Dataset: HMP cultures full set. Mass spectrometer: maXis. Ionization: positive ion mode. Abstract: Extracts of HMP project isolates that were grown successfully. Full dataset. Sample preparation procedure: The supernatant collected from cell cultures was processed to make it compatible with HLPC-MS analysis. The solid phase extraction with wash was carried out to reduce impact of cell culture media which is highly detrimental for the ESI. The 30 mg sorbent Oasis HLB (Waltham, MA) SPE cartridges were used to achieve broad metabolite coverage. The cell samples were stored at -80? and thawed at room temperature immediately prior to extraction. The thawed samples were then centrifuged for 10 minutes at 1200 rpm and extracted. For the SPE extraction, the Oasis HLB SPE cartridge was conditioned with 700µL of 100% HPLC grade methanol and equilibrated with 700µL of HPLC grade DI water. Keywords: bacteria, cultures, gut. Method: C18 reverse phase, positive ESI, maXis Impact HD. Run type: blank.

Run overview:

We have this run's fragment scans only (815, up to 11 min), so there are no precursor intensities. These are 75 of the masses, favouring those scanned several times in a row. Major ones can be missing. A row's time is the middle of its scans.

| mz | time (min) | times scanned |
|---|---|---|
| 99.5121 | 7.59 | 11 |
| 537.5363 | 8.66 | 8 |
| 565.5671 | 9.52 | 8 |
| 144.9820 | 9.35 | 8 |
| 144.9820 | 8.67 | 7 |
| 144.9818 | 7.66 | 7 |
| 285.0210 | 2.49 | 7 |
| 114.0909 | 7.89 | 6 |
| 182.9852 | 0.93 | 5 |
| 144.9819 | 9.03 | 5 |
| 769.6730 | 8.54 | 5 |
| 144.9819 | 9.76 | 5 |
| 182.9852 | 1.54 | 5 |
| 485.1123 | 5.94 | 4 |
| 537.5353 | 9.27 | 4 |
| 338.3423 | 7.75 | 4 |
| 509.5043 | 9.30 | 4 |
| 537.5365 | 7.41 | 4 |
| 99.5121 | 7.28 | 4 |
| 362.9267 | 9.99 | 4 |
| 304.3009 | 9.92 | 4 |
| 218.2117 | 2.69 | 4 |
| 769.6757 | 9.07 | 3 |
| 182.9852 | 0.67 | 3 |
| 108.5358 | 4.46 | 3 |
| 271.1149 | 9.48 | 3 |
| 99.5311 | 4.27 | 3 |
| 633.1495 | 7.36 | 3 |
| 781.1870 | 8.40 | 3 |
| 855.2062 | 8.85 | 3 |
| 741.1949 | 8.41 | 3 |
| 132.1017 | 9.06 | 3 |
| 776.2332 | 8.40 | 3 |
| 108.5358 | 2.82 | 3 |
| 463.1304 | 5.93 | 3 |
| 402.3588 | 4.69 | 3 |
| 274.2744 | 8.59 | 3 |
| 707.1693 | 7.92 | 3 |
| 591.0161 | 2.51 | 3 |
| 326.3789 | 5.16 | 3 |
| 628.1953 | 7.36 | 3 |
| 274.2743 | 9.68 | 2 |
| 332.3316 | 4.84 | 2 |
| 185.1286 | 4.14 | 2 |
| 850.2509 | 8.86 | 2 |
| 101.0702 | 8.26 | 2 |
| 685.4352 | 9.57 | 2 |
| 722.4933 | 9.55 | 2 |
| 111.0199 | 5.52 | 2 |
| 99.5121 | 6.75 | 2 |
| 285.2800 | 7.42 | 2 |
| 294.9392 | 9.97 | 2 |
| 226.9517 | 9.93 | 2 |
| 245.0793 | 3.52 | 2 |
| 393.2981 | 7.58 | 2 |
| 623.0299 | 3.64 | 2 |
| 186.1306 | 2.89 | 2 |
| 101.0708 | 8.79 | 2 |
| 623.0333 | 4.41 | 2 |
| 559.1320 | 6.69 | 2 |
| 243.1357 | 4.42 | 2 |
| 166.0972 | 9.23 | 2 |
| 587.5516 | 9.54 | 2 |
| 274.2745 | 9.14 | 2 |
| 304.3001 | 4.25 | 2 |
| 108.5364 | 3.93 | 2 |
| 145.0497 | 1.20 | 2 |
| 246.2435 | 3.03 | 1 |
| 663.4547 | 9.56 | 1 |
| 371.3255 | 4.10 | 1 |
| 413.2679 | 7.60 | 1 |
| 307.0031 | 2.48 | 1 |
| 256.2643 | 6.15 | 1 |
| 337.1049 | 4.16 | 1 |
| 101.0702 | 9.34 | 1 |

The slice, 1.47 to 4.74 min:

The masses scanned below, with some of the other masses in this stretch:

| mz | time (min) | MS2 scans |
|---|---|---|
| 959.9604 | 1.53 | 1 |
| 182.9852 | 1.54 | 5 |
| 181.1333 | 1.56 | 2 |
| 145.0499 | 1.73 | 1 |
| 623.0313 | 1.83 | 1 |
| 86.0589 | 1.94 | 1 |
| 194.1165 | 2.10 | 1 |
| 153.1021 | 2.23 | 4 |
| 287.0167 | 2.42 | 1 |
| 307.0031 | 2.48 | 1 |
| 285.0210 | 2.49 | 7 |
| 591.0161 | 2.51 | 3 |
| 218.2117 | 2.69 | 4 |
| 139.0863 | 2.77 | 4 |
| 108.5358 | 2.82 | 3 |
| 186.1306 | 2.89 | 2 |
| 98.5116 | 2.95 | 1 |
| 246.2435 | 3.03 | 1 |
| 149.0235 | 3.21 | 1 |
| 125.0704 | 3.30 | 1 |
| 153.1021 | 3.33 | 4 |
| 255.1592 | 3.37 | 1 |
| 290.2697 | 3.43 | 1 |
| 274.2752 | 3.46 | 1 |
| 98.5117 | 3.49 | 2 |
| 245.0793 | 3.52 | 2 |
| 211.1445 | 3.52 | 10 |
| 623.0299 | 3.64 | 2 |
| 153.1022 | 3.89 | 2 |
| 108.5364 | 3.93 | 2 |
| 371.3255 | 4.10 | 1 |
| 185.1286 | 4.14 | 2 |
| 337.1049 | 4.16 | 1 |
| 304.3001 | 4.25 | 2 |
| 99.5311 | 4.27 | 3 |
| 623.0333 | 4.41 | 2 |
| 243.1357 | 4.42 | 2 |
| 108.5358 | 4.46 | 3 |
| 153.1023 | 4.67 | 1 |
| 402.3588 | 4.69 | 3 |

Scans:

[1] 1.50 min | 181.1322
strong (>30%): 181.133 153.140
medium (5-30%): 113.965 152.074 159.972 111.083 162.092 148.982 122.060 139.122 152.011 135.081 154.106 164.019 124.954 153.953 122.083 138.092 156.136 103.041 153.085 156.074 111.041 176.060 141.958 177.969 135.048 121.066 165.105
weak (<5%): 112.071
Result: Best ion formula, uncertain: C10H17N2O+. This scan alone may not settle the call.

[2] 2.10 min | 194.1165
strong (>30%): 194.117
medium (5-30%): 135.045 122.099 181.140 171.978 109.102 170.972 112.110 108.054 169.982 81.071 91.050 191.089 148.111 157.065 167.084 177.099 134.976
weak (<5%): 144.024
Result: Precursor loses CH2O2 to 148.111. Low-mass fragments fit 109.102 C8H13+, 81.071 C6H9+.

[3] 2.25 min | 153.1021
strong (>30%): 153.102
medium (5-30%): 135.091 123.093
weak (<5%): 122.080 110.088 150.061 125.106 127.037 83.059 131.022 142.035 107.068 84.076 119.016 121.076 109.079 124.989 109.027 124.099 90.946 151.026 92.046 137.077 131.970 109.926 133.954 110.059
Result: C8H13N2O+; most likely C8H12N2O as [M+H]+. No structure assigned.

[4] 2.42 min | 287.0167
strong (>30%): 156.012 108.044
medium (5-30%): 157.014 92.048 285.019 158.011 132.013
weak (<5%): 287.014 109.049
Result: Candidate ion formulas, none certain: C10H11N2O4S2+ 0.11.

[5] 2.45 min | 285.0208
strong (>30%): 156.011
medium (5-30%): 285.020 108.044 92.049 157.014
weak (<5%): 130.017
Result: Assigned ions: 156.011 C6H6NO2S+, 130.017 C4H5ClN3+, 108.044 C6H6NO+, 92.049 C6H6N+. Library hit: Sulfachloropyridazine; C10H9ClN4O2S; [M+H]+; Nc1ccc(S(=O)(=O)Nc2ccc(Cl)nn2)cc1. Ambiguous: Sulfaclozine (Nc1ccc(S(=O)(=O)Nc2cncc(Cl)n2)cc1) fits too.

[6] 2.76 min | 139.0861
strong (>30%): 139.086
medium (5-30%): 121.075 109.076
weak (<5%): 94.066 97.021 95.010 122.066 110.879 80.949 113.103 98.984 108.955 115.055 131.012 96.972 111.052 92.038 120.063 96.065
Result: Fragment formulas: 121.075 C7H9N2+, 109.076 C6H9N2+, 94.066 C6H8N+. C7H11N2O+; most likely C7H10N2O as [M+H]+. No structure assigned.
Ranked candidates for C7H10N2O [M+H]+: 3-(2-methyl-1H-imidazol-5-yl)prop-2-en-1-ol, Cc1ncc(C=CCO)[nH]1 16% | CCc1cncc(CO)n1 (in silico) 10% | 2-(3-amino-2-pyridinyl)ethanol, Nc1cccnc1CCO 3% | not listed 71%

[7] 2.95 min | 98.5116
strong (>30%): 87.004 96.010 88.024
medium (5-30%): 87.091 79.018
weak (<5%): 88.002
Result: Not annotated.

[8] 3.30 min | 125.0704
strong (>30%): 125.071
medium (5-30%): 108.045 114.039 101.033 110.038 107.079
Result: Best ion formula, uncertain: C6H9N2O+.

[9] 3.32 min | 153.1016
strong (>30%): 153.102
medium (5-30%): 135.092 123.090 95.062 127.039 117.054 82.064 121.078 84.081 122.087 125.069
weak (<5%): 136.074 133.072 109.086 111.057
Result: Composition C8H13N2O+; not identified further. This scan alone may not settle the call.

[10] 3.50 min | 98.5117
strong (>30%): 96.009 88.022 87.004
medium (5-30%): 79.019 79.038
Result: No confident match or formula.

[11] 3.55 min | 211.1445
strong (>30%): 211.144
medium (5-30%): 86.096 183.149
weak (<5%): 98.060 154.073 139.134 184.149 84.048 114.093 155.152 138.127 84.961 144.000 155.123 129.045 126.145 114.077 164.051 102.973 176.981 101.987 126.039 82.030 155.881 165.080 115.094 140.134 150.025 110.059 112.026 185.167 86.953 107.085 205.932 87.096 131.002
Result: Composition C11H19N2O2+; not identified further. Likely class: Carboxylic acids and derivatives.
Ranked candidates for C11H18N2O2 [M+H]+: Cyclo(proline-leucine), CC(C)CC1NC(=O)C2CCCN2C1=O 8% | CCCCC1NC(=O)C2CCCN2C1=O 3% | not listed 89%

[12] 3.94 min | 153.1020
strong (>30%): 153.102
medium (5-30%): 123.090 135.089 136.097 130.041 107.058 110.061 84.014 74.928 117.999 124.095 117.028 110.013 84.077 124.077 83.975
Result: Best ion formula, uncertain: C8H13N2O+.

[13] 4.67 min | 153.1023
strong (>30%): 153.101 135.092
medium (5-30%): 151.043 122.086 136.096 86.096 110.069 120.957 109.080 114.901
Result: C8H13N2O+; most likely C8H12N2O as [M+H]+. No structure assigned.

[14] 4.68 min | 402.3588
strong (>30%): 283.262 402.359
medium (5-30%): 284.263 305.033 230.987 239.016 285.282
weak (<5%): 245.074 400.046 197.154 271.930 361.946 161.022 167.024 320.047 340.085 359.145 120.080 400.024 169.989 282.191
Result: Fragments: 283.262 C18H35O2+, 197.154 C12H21O2+, 120.080 C8H10N+. Best ion formula, uncertain: C23H48NO4+.

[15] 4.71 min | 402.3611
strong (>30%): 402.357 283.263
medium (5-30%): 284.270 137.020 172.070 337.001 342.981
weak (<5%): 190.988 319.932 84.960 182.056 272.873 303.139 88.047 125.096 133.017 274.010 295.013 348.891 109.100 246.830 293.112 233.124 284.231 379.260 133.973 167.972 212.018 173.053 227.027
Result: [M]+ of C23H48NO4; a weak lead is 2-hexadecanoyloxyethyl-bis(2-hydroxyethyl)-methylazanium, CCCCCCCCCCCCCCCC(=O)OCC[N+](C)(CCO)CCO or something close to it. This scan alone may not settle the call.

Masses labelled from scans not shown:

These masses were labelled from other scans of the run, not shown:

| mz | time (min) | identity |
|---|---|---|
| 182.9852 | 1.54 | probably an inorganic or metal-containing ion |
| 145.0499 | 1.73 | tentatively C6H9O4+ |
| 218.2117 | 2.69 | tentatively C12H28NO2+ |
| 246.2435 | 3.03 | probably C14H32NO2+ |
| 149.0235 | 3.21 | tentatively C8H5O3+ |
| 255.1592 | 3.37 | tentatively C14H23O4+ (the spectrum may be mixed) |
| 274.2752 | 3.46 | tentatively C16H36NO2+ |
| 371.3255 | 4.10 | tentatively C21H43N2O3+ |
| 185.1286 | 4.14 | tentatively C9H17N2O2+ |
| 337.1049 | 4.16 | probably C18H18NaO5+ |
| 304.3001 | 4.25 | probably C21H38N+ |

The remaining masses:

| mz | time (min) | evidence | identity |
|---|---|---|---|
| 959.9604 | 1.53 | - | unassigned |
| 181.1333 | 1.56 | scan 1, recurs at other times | tentatively C10H17N2O+ (perhaps background, or a peak's tail) |
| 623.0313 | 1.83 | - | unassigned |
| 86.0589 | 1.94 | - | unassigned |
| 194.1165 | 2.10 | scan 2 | unassigned |
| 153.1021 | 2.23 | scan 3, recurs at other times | probably C8H12N2O [M+H]+ (perhaps background, or a peak's tail) |
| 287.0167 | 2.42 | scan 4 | unassigned |
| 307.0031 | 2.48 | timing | probably [M+Na]+ of the molecule that gives 285.0210 (putatively Sulfachloropyridazine or an isomer), often an added standard |
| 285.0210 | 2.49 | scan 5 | putatively Sulfachloropyridazine or an isomer, C10H9ClN4O2S [M+H]+, often an added standard |
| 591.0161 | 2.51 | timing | probably [2M+Na]+ of the molecule that gives 285.0210 (putatively Sulfachloropyridazine or an isomer), often an added standard |
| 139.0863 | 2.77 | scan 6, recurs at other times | probably C7H10N2O [M+H]+ (perhaps background, or a peak's tail) |
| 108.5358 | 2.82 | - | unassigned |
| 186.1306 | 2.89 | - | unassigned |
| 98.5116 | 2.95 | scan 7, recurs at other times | unassigned (perhaps background, or a peak's tail) |
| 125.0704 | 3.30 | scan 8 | tentatively C6H9N2O+ |
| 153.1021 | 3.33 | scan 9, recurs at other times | probably C8H13N2O+ (perhaps background, or a peak's tail) |
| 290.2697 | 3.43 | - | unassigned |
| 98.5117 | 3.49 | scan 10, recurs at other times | unassigned (perhaps background, or a peak's tail) |
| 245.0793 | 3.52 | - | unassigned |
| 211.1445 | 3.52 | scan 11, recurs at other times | C11H19N2O2+ (perhaps background, or a peak's tail) |
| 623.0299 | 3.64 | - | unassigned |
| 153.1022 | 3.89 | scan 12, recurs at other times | tentatively C8H13N2O+ (perhaps background, or a peak's tail) |
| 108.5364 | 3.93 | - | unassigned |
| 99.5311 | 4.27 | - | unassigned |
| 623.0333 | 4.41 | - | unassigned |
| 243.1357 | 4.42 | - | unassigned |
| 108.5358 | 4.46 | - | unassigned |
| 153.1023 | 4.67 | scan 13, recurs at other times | probably C8H12N2O [M+H]+ (perhaps background, or a peak's tail) |
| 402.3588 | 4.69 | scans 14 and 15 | tentatively 2-hexadecanoyloxyethyl-bis(2-hydroxyethyl)-methylazanium or an isomer, C23H48NO4 [M]+, usually a lab contaminant |

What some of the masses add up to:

- At 2.49 min, 3 masses probably come from one molecule, putatively Sulfachloropyridazine or an isomer (C10H9ClN4O2S), often an added standard: 285.0210 [M+H]+, 307.0031 [M+Na]+ and 591.0161 [2M+Na]+.